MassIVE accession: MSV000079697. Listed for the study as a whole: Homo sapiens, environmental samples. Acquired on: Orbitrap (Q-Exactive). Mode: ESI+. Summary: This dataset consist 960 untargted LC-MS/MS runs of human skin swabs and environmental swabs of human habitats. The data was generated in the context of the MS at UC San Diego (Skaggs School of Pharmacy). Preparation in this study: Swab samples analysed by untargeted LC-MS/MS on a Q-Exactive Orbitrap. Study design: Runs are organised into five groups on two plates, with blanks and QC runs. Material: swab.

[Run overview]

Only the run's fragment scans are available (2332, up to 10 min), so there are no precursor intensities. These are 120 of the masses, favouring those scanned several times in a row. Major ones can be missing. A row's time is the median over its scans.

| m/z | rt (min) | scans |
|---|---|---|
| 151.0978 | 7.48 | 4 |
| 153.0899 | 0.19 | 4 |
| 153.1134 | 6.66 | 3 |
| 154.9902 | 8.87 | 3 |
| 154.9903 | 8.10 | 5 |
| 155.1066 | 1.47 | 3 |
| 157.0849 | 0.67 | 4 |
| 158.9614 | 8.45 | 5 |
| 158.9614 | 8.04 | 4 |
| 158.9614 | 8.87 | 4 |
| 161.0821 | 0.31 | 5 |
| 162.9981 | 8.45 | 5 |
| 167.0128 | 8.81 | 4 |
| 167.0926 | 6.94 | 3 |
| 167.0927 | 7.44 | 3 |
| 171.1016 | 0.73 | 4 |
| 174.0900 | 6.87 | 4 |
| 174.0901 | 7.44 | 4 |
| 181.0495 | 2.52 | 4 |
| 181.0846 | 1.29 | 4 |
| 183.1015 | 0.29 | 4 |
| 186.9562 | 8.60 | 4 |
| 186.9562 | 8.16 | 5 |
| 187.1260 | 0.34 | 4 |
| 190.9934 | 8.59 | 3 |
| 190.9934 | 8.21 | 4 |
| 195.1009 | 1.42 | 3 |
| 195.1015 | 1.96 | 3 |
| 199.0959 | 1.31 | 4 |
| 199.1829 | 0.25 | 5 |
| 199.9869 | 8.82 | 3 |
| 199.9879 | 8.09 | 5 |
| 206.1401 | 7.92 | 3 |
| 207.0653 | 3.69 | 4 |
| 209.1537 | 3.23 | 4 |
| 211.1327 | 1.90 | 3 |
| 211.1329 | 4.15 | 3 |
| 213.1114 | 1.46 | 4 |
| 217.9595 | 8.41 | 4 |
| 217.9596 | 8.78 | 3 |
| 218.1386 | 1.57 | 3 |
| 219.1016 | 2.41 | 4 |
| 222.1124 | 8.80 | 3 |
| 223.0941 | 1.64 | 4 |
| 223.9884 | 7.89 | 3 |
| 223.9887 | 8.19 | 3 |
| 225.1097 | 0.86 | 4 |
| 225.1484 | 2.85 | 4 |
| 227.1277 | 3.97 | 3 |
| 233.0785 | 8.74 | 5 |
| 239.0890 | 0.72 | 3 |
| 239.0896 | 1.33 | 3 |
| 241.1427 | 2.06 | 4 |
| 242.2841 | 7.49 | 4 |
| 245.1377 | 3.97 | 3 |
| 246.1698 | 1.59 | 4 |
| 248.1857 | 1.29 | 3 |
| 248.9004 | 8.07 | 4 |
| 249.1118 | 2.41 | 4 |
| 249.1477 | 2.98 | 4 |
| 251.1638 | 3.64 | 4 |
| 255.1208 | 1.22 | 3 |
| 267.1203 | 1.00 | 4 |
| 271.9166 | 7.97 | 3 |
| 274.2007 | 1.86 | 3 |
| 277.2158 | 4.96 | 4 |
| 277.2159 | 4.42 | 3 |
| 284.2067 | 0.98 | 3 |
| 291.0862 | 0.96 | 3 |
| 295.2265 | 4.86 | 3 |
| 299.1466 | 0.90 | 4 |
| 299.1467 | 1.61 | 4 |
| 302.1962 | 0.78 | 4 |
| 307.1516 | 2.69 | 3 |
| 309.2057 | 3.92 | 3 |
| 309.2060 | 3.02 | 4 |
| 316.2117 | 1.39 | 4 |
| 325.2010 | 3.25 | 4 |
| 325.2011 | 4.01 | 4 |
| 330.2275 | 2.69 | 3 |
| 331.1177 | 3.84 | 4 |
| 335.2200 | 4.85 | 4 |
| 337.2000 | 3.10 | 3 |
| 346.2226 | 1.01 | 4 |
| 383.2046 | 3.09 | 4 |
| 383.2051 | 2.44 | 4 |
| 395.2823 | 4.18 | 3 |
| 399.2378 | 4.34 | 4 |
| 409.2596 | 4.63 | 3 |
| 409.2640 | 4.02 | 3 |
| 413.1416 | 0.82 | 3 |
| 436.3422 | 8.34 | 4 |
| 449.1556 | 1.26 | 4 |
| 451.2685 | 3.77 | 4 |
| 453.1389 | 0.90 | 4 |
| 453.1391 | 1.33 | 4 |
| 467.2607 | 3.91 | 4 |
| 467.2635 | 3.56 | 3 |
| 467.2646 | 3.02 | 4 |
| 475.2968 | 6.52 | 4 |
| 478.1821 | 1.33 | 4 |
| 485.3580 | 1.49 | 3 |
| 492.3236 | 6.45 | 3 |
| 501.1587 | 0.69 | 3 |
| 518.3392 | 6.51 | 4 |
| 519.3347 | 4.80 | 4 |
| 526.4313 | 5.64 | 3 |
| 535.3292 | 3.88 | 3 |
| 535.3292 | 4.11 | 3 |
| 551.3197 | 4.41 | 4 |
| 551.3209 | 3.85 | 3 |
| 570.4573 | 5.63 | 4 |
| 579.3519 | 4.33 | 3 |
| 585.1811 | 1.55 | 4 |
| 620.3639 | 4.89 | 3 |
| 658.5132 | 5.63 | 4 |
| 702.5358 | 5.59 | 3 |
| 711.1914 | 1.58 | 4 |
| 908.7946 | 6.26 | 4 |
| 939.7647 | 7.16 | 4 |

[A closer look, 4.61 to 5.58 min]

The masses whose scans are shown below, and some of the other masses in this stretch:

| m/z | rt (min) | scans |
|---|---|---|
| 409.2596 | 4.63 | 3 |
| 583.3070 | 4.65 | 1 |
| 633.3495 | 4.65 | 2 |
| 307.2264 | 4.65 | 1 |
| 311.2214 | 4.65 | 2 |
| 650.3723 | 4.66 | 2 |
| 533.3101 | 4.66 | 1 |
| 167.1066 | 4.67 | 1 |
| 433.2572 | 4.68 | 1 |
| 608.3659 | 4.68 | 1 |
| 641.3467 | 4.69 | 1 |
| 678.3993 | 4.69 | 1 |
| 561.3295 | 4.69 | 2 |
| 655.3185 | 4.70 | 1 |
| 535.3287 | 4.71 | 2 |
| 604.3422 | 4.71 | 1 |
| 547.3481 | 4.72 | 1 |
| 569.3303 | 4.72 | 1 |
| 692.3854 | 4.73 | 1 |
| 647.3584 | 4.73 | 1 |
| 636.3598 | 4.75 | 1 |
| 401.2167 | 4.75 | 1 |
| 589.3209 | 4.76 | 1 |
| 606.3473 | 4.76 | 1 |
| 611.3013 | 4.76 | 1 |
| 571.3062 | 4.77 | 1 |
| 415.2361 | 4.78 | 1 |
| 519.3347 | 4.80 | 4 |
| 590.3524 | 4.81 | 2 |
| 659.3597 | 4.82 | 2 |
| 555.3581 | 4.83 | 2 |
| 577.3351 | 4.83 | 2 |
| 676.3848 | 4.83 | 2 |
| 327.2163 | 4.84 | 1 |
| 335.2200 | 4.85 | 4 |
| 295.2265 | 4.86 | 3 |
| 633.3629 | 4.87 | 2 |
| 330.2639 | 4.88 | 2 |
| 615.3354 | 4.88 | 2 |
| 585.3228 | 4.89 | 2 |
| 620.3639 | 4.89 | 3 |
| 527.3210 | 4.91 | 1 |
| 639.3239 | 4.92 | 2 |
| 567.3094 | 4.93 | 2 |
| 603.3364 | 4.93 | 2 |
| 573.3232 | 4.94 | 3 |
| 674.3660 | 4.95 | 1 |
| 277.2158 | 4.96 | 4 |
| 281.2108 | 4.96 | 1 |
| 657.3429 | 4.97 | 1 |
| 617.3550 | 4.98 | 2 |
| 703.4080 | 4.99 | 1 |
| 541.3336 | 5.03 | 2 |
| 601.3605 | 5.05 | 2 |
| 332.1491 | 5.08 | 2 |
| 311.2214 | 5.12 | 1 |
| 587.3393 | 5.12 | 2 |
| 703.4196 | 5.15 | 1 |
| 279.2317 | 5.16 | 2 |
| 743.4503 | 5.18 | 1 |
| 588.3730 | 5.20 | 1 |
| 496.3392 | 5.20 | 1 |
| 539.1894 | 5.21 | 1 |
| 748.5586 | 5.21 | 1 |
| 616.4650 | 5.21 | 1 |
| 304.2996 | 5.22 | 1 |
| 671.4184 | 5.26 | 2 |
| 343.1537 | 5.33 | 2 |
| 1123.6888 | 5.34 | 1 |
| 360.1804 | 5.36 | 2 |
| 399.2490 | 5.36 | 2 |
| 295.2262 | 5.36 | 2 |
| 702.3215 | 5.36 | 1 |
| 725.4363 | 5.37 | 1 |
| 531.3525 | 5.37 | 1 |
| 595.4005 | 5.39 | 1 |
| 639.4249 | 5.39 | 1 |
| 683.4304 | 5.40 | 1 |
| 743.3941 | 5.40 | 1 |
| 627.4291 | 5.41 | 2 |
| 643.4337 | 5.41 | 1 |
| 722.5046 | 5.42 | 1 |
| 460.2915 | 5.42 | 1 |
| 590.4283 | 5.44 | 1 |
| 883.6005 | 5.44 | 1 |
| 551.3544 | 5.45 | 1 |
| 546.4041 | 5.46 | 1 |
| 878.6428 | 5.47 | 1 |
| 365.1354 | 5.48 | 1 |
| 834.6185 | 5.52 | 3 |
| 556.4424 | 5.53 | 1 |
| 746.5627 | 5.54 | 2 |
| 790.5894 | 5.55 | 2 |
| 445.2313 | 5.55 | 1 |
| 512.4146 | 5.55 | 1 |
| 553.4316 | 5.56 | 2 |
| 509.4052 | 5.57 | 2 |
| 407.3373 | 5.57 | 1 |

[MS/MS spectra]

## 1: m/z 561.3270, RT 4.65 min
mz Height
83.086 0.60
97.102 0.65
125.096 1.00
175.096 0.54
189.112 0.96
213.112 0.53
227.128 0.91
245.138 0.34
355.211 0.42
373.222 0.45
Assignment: Ion formula probably C28H49O11+.
Assigned peaks:
  83.086 C6H11+
  97.102 C7H13+
  175.096 C8H15O4+
  189.112 C9H17O4+
  213.112 C11H17O4+
  227.128 C12H19O4+
  245.138 C12H21O5+
  355.211 C19H31O6+
  373.222 C19H33O7+

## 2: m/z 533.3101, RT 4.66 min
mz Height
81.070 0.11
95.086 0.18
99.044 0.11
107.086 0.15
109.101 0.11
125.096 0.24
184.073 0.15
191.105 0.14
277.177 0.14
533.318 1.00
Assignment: Fragments with one fitting formula: 109.101 C8H13+, 107.086 C8H11+, 99.044 C5H7O2+, 95.086 C7H11+, 81.070 C6H9+.

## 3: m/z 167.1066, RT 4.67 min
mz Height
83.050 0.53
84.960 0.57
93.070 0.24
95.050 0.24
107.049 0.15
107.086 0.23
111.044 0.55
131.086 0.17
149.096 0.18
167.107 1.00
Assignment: C10H15O2+; most likely C10H14O2 as [M+H]+. No structure assigned.
Assigned peaks:
  83.050 C5H7O+ (C5H8O lost)
  93.070 C7H9+ (C3H6O2 lost)
  95.050 C6H7O+ (C4H8O lost)
  107.049 C7H7O+ (C3H8O lost)
  107.086 C8H11+ (C2H4O2 lost)
  111.044 C6H7O2+ (C4H8 lost)
  131.086 C10H11+ (2 H2O lost)
  167.107 precursor

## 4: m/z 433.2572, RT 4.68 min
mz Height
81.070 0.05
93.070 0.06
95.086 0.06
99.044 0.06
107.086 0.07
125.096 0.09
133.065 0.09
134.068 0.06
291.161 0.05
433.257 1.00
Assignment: C23H38NaO6+; most likely C23H38O6 as [M+Na]+. No structure assigned. This ion alone may not settle the call.
Assigned peaks:
  81.070 C6H9+
  93.070 C7H9+
  95.086 C7H11+
  99.044 C5H7O2+
  107.086 C8H11+
  133.065 C9H9O+
  433.257 precursor

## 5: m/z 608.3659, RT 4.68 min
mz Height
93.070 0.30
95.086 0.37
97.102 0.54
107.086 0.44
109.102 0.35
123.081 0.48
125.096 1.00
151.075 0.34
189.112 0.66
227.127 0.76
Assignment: Ion formula probably C29H54NO12+. A better scan would help confirm this.
Assigned peaks:
  93.070 C7H9+
  95.086 C7H11+
  97.102 C7H13+
  107.086 C8H11+
  109.102 C8H13+
  151.075 C9H11O2+
  189.112 C9H17O4+
  227.127 C12H19O4+

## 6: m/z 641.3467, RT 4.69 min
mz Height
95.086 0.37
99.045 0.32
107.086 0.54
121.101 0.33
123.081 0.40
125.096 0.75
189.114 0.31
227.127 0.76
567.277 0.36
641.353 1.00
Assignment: Fragments with one fitting formula: 107.086 C8H11+, 99.045 C5H7O2+, 95.086 C7H11+.

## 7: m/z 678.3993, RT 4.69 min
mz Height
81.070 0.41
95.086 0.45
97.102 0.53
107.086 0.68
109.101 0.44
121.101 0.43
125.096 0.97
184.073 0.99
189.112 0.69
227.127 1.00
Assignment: Fragments with one fitting formula: 109.101 C8H13+, 107.086 C8H11+, 97.102 C7H13+, 95.086 C7H11+, 81.070 C6H9+. Tentative formulas, best first: C40H56NO8+ 0.34.

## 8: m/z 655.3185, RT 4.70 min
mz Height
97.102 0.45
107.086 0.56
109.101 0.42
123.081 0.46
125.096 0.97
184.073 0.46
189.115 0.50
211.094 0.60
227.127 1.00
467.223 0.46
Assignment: Fragments with one fitting formula: 109.101 C8H13+, 107.086 C8H11+, 97.102 C7H13+.

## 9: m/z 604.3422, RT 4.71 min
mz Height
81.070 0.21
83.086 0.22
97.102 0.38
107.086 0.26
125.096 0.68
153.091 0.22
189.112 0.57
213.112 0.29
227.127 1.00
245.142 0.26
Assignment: Ion formula probably C30H51O12+.

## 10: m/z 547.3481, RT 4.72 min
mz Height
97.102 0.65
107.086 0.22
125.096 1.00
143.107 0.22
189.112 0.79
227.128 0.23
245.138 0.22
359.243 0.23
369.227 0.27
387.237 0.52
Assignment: C28H51O10+; most likely C28H50O10 as [M+H]+. No structure assigned.
Assigned peaks:
  97.102 C7H13+
  107.086 C8H11+
  143.107 C8H15O2+
  189.112 C9H17O4+
  227.128 C12H19O4+
  245.138 C12H21O5+
  359.243 C19H35O6+
  369.227 C20H33O6+
  387.237 C20H35O7+

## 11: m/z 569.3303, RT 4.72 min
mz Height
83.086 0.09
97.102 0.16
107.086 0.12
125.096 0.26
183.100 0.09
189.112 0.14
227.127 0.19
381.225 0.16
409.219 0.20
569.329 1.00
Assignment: Elutes with scan 10, and the two masses fit one molecule, C28H50O10, as [M+H]+ there and [M+Na]+ here. The ion is then C28H50NaO10+.
Assigned peaks:
  83.086 C6H11+
  97.102 C7H13+
  107.086 C8H11+
  183.100 C8H16NaO3+
  189.112 C9H17O4+
  227.127 C12H19O4+
  381.225 C19H34NaO6+
  409.219 C20H34NaO7+
  569.329 precursor

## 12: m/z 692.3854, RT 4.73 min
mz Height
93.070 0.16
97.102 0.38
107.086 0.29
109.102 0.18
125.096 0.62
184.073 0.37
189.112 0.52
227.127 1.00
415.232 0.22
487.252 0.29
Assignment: Tentative formulas, best first: C33H58NO14+ 0.65. If right, neutral C33H54O14, [M+NH4]+. Under C33H58NO14+: peaks explained: 487.252 C24H39O10+, 415.232 C21H35O8+, 227.127 C12H19O4+, 189.112 C9H17O4+, 109.102 C8H13+, 107.086 C8H11+, 97.102 C7H13+, 93.070 C7H9+.

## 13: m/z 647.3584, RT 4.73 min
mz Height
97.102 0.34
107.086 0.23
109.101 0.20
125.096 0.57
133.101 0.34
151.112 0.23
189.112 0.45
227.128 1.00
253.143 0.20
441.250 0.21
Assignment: Fragments with one fitting formula: 151.112 C10H15O+, 109.101 C8H13+, 107.086 C8H11+, 97.102 C7H13+.

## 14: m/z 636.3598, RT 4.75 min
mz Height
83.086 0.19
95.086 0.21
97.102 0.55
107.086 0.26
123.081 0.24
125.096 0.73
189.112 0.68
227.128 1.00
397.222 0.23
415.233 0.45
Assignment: C30H54NO13+; most likely C30H50O13 as [M+NH4]+. No structure assigned.
Assigned peaks:
  83.086 C6H11+
  95.086 C7H11+
  97.102 C7H13+
  107.086 C8H11+
  189.112 C9H17O4+
  227.128 C12H19O4+
  397.222 C21H33O7+
  415.233 C21H35O8+

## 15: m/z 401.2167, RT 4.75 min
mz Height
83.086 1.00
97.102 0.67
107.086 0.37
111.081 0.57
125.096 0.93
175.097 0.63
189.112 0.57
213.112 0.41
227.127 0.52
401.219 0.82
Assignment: Ion formula C20H33O8+; adduct and structure open. Likely class: Carboxylic acids and derivatives. A better scan would help confirm this.
Assigned peaks:
  83.086 C6H11+
  97.102 C7H13+
  107.086 C8H11+
  111.081 C7H11O+
  175.097 C8H15O4+
  189.112 C9H17O4+
  213.112 C11H17O4+
  227.127 C12H19O4+
  401.219 precursor

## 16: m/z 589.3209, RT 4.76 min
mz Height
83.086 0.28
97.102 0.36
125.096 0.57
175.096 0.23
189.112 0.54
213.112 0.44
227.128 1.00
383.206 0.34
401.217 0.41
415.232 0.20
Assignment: Ion formula probably C29H49O12+.
Assigned peaks:
  83.086 C6H11+
  97.102 C7H13+
  175.096 C8H15O4+
  189.112 C9H17O4+
  213.112 C11H17O4+
  227.128 C12H19O4+
  383.206 C20H31O7+
  401.217 C20H33O8+
  415.232 C21H35O8+

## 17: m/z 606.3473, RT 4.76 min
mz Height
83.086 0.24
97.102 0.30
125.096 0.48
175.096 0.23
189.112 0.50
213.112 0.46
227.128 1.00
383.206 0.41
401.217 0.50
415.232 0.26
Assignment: Ion formula probably C29H52NO12+.
Assigned peaks:
  83.086 C6H11+
  97.102 C7H13+
  175.096 C8H15O4+
  189.112 C9H17O4+
  213.112 C11H17O4+
  227.128 C12H19O4+
  383.206 C20H31O7+
  401.217 C20H33O8+
  415.232 C21H35O8+

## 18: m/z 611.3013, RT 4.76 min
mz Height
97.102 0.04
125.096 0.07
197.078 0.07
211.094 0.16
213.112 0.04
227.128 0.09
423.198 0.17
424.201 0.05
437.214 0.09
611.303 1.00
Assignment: Ion formula probably C29H48NaO12+.
Assigned peaks:
  97.102 C7H13+
  197.078 C8H14NaO4+
  211.094 C9H16NaO4+
  213.112 C11H17O4+
  227.128 C12H19O4+
  423.198 C20H32NaO8+
  437.214 C21H34NaO8+
  611.303 precursor

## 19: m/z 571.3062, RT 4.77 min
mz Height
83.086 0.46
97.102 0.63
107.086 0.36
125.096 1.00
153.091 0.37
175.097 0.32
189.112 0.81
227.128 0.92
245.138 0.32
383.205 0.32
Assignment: Fragments with one fitting formula: 107.086 C8H11+, 97.102 C7H13+, 83.086 C6H11+. Tentative formulas, best first: C27H48NaO11+ 0.10.

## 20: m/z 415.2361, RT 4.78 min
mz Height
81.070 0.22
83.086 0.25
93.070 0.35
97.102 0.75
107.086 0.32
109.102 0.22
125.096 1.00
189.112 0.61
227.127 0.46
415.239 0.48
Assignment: Fragments with one fitting formula: 109.102 C8H13+, 107.086 C8H11+, 97.102 C7H13+, 93.070 C7H9+, 83.086 C6H11+, 81.070 C6H9+.

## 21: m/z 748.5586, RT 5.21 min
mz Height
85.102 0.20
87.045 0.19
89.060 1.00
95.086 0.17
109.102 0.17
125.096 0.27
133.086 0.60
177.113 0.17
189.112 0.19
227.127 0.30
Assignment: Fragments with one fitting formula: 109.102 C8H13+, 95.086 C7H11+, 89.060 C4H9O2+, 87.045 C4H7O2+, 85.102 C6H13+. Possible markers: 89.060 (polyethylene glycol unit). Tentative formulas, best first: C40H78NO11+ 0.33.

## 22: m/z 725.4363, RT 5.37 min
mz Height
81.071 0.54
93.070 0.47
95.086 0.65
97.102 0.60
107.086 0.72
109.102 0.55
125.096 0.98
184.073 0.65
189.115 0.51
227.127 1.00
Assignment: Fragments with one fitting formula: 109.102 C8H13+, 107.086 C8H11+, 97.102 C7H13+, 95.086 C7H11+, 93.070 C7H9+, 81.071 C6H9+. Tentative formulas, best first: C41H61N2O9+ 0.12.

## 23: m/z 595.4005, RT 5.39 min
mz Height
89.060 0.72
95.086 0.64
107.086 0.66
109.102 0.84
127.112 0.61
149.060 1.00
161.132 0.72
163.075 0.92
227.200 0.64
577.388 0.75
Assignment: Fragments with one fitting formula: 161.132 C12H17+, 127.112 C8H15O+, 109.102 C8H13+, 107.086 C8H11+, 95.086 C7H11+, 89.060 C4H9O2+. Possible markers: 89.060 (polyethylene glycol unit).

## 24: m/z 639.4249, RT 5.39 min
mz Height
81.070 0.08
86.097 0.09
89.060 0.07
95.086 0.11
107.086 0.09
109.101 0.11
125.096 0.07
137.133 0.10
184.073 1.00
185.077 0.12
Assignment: Fragments with one fitting formula: 137.133 C10H17+, 109.101 C8H13+, 107.086 C8H11+, 95.086 C7H11+, 89.060 C4H9O2+, 86.097 C5H12N+, 81.070 C6H9+.

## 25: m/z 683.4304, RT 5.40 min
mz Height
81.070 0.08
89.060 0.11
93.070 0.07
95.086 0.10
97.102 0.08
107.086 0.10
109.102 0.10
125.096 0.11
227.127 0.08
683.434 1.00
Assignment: Fragments with one fitting formula: 109.102 C8H13+, 107.086 C8H11+, 97.102 C7H13+, 95.086 C7H11+, 93.070 C7H9+, 89.060 C4H9O2+, 81.070 C6H9+. Possible markers: 89.060 (polyethylene glycol unit).

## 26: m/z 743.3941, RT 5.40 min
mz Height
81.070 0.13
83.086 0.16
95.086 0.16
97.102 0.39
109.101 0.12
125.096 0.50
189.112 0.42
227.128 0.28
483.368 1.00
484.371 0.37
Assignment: A weak lead: PI 25:1;O2, C34H63O15P, [M+H]+. A better scan would help confirm this.
Assigned peaks:
  81.070 C6H9+
  83.086 C6H11+
  95.086 C7H11+
  97.102 C7H13+
  109.101 C8H13+
  189.112 C9H17O4+
  227.128 C12H19O4+
  483.368 C28H51O6+

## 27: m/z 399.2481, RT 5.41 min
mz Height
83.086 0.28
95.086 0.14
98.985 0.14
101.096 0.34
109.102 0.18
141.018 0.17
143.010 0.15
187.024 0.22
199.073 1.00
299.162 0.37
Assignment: Fragments with one fitting formula: 109.102 C8H13+, 101.096 C6H13O+, 95.086 C7H11+, 83.086 C6H11+.

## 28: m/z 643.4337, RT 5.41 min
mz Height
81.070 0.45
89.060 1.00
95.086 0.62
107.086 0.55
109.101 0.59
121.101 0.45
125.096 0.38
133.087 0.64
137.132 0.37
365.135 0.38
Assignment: Fragments with one fitting formula: 137.132 C10H17+, 109.101 C8H13+, 107.086 C8H11+, 95.086 C7H11+, 89.060 C4H9O2+, 81.070 C6H9+. Possible markers: 89.060 (polyethylene glycol unit).

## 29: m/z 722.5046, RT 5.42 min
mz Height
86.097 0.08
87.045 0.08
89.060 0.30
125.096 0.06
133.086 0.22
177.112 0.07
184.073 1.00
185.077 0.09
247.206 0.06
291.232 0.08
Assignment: Fragments with one fitting formula: 89.060 C4H9O2+, 87.045 C4H7O2+, 86.097 C5H12N+. Possible markers: 89.060 (polyethylene glycol unit).

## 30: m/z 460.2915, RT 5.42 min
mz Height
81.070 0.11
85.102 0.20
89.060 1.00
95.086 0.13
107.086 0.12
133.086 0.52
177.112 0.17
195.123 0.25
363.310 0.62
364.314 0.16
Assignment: C20H46NO8S+; most likely C20H42O8S as [M+NH4]+. No structure assigned. A better scan would help confirm this.
Structure candidates for C20H42O8S [M+NH4]+, most likely first:
  CCCCCCCCCCCCOCCOCCOCCOCCOS(=O)(=O)O (39%)
  none of these (61%)
Assigned peaks:
  81.070 C6H9+
  85.102 C6H13+
  89.060 C4H9O2+
  95.086 C7H11+
  107.086 C8H11+
  177.112 C8H17O4+
  195.123 C8H19O5+
  363.310 C20H43O5+ (H3NO3S lost)

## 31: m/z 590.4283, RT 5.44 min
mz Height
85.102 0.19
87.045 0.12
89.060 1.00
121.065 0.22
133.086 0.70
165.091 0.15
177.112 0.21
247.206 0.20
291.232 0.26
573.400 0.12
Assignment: Tentatively CCCCCCCCCc1ccc(OCCOCCOCCOCCOCCOCCOCCOCCO)cc1 or a related isomer (C31H56O9, [M+NH4]+). Likely class: Phenol ethers.
Structure candidates for C31H56O9 [M+NH4]+, most likely first:
  CCCCCCCCCc1ccc(OCCOCCOCCOCCOCCOCCOCCOCCO)cc1 (30%)
  CCCCCCC(C)(C)c1ccc(OCCOCCOCCOCCOCCOCCOCCOCCO)cc1 (20%)
  none of these (50%)
Assigned peaks:
  85.102 C6H13+
  87.045 C4H7O2+
  121.065 C8H9O+
  165.091 C10H13O2+
  247.206 C17H27O+
  291.232 C19H31O2+
  573.400 C31H57O9+ (NH3 lost)

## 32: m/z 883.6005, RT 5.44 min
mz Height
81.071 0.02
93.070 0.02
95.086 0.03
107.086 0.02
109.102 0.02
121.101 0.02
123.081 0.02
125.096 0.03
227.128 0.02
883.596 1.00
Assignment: Ion formula probably C43H88NaO16+. This ion alone may not settle the call.
Assigned peaks:
  81.071 C6H9+
  93.070 C7H9+
  95.086 C7H11+
  107.086 C8H11+
  109.102 C8H13+
  227.128 C12H19O4+
  883.596 precursor

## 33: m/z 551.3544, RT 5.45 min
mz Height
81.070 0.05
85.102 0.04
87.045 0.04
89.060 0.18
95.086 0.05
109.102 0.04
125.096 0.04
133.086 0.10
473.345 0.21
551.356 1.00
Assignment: C29H52NaO8+; most likely C29H52O8 as [M+Na]+. No structure assigned. A better scan would help confirm this.
Structure candidates for C29H52O8 [M+Na]+, most likely first:
  CCCCCCC(C)(C)c1ccc(OCCOCCOCCOCCOCCOCCOCCO)cc1 (29%)
  CCCCCCCCCc1ccc(OCCOCCOCCOCCOCCOCCOCCO)cc1 (4%)
  none of these (67%)
Assigned peaks:
  81.070 C6H9+
  85.102 C6H13+
  87.045 C4H7O2+
  95.086 C7H11+
  109.102 C8H13+
  551.356 precursor

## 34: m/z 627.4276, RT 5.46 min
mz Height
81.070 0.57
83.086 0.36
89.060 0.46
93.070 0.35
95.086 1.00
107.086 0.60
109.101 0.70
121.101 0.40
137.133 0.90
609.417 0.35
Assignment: Ion formula probably C38H59O7+.
Assigned peaks:
  81.070 C6H9+
  83.086 C6H11+
  93.070 C7H9+
  95.086 C7H11+
  107.086 C8H11+
  109.101 C8H13+
  137.133 C10H17+
  609.417 C38H57O6+ (H2O lost)

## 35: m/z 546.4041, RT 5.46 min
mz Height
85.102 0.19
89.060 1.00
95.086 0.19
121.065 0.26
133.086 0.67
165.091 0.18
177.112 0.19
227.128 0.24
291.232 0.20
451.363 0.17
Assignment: Ion formula probably C30H52N5O4+. The call may need more than this one scan.
Structure candidates for C30H51N5O4 [M+H]+, most likely first:
  CNC(C(=O)NC(C(=O)N(C)C(C(=O)NC(C(=O)NCCc1ccccc1)C(C)C)C(C)C)C(C)C)C(C)C (28%)
  Rhabdopeptide K, CNC(C(=O)NC(C(=O)NC(C(=O)N(C)C(C(=O)NCCc1ccccc1)C(C)C)C(C)C)C(C)C)C(C)C (5%)
  none of these (67%)
Assigned peaks:
  85.102 C6H13+
  95.086 C7H11+
  121.065 C8H9O+
  165.091 C10H13O2+
  227.128 C12H19O4+
  291.232 C19H31O2+
  451.363 C25H47N4O3+ (C5H5NO lost)

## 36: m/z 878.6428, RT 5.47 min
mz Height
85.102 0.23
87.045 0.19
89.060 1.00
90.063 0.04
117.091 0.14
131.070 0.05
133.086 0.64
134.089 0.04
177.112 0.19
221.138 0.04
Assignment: C43H92NO16+; most likely C43H88O16 as [M+NH4]+. No structure assigned.
Structure candidates for C43H88O16 [M+NH4]+, most likely first:
  CCCCCCCCCCCCCOCCOCCOCCOCCOCCOCCOCCOCCOCCOCCOCCOCCOCCOCCOCCO (36%)
  CC(C)CCCCCCCCCCOCCOCCOCCOCCOCCOCCOCCOCCOCCOCCOCCOCCOCCOCCOCCO (7%)
  none of these (57%)
Assigned peaks:
  85.102 C6H13+
  87.045 C4H7O2+
  89.060 C4H9O2+
  117.091 C6H13O2+
  131.070 C6H11O3+
  177.112 C8H17O4+

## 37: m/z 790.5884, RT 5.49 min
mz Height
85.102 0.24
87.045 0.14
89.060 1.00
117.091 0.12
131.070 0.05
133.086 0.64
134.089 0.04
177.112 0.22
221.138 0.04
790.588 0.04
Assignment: C39H84NO14+; most likely C39H80O14 as [M+NH4]+. No structure assigned.
Structure candidates for C39H80O14 [M+NH4]+, most likely first:
  CCCCCCCCCCCCCOCCOCCOCCOCCOCCOCCOCCOCCOCCOCCOCCOCCOCCO (45%)
  CC(C)CCCCCCCCCCOCCOCCOCCOCCOCCOCCOCCOCCOCCOCCOCCOCCOCCO (5%)
  none of these (50%)
Assigned peaks:
  85.102 C6H13+
  87.045 C4H7O2+
  89.060 C4H9O2+
  117.091 C6H13O2+
  131.070 C6H11O3+
  177.112 C8H17O4+
  221.138 C10H21O5+
  790.588 precursor

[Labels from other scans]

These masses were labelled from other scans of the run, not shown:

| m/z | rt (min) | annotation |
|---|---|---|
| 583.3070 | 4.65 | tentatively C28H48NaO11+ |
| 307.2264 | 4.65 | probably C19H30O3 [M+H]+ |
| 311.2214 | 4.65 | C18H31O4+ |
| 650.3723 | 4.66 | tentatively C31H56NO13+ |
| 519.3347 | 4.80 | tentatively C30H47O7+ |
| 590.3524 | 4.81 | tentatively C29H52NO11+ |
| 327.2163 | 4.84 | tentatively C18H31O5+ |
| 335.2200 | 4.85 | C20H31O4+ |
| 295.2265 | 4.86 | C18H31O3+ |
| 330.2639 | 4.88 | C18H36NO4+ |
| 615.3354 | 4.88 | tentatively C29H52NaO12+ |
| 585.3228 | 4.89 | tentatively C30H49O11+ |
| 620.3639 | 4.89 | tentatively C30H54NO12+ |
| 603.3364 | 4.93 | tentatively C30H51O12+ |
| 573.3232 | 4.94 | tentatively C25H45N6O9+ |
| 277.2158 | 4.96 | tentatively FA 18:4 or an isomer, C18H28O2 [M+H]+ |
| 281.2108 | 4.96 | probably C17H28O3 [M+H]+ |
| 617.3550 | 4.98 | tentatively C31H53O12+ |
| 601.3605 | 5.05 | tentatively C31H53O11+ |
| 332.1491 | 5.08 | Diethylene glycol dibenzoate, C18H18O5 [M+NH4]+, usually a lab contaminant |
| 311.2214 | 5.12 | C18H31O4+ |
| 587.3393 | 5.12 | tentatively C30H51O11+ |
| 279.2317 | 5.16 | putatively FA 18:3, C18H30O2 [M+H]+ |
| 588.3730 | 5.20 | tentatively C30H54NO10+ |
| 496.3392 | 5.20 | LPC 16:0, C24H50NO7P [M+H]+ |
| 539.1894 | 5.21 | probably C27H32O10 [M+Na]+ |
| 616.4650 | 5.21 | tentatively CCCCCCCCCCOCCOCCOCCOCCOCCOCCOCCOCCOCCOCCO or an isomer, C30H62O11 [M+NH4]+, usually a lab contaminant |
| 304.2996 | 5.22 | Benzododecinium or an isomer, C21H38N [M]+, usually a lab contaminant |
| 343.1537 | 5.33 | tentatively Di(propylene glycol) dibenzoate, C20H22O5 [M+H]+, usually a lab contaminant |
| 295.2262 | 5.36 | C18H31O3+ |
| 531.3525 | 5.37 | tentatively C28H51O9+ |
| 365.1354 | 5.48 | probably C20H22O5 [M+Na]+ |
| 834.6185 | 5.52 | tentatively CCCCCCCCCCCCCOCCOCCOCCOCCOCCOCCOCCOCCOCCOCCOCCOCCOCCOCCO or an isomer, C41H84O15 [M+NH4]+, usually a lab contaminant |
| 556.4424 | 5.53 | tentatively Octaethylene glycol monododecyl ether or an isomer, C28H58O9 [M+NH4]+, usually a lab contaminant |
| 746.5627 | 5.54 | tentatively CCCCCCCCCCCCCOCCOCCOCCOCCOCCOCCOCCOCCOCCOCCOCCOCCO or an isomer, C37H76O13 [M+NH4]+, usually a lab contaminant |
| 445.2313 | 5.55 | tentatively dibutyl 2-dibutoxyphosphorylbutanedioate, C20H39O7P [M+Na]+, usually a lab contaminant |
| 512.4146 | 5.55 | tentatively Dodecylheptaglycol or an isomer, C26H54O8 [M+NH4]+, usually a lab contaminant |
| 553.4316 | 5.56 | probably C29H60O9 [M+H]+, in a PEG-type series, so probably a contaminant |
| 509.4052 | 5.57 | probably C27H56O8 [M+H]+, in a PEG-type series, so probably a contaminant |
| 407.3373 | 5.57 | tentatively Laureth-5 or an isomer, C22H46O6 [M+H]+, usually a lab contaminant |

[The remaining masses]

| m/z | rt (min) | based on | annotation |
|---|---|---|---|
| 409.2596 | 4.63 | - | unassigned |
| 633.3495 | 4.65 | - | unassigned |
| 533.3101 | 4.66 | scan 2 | unassigned |
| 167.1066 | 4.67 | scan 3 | probably C10H14O2 [M+H]+ |
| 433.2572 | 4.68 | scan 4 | probably C23H38O6 [M+Na]+ |
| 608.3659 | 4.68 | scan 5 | tentatively C29H54NO12+ |
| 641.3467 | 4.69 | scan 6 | unassigned |
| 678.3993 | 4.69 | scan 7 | unassigned |
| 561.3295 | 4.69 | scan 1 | tentatively C28H49O11+ |
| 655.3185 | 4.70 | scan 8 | unassigned |
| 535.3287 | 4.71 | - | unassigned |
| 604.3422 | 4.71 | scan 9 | perhaps an isotope peak of C30H51O12+ |
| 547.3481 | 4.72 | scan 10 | probably C28H50O10 [M+H]+ |
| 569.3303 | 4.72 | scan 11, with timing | probably [M+Na]+ of the molecule that gives 547.3481 (C28H50O10) |
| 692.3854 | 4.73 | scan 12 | unassigned |
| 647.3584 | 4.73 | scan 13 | unassigned |
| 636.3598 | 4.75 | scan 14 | probably C30H50O13 [M+NH4]+ |
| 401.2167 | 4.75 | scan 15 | probably C20H33O8+ |
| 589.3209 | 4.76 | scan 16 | tentatively C29H49O12+ |
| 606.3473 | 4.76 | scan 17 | tentatively C29H52NO12+ |
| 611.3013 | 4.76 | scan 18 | tentatively C29H48NaO12+ |
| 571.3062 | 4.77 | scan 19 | unassigned |
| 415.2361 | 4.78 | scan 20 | unassigned |
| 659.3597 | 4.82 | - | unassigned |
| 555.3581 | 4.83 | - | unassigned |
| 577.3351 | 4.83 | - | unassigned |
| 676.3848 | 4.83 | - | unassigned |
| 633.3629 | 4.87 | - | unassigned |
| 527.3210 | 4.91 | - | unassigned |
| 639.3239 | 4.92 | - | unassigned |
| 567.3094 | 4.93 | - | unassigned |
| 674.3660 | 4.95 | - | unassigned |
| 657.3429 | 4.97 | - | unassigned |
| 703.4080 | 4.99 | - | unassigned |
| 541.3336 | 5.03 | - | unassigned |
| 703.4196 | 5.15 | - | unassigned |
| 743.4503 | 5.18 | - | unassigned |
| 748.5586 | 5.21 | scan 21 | unassigned |
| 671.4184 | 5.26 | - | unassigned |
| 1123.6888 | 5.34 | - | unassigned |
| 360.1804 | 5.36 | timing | probably [M+NH4]+ of the molecule that gives 343.1537 (tentatively Di(propylene glycol) dibenzoate), usually a lab contaminant |
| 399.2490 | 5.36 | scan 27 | unassigned |
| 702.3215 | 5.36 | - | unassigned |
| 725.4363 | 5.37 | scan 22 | unassigned |
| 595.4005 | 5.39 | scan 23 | unassigned |
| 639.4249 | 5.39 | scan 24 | unassigned |
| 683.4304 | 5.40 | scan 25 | unassigned |
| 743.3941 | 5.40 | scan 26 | tentatively PI 25:1;O2, C34H63O15P [M+H]+ |
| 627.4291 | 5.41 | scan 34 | tentatively C38H59O7+ |
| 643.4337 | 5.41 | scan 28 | unassigned |
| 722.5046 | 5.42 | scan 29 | unassigned |
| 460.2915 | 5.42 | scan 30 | probably C20H42O8S [M+NH4]+ |
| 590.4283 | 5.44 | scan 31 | tentatively CCCCCCCCCc1ccc(OCCOCCOCCOCCOCCOCCOCCOCCO)cc1 or an isomer, C31H56O9 [M+NH4]+, usually a lab contaminant |
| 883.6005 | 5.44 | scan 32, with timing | probably [M+Na]+ of the molecule that gives 878.6428 (C43H88O16) |
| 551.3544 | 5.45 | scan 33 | probably C29H52O8 [M+Na]+ |
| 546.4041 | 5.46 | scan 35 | tentatively C30H52N5O4+ |
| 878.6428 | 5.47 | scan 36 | probably C43H88O16 [M+NH4]+ |
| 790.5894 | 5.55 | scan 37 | probably C39H80O14 [M+NH4]+ |

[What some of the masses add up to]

- At 4.72 min, 2 masses probably come from one molecule, C28H50O10: 547.3481 [M+H]+ and 569.3303 [M+Na]+.
- At 5.33 min, 2 masses probably come from one molecule, tentatively Di(propylene glycol) dibenzoate (C20H22O5), usually a lab contaminant: 343.1537 [M+H]+ and 360.1804 [M+NH4]+.
- At 5.47 min, 2 masses probably come from one molecule, C43H88O16: 878.6428 [M+NH4]+ and 883.6005 [M+Na]+.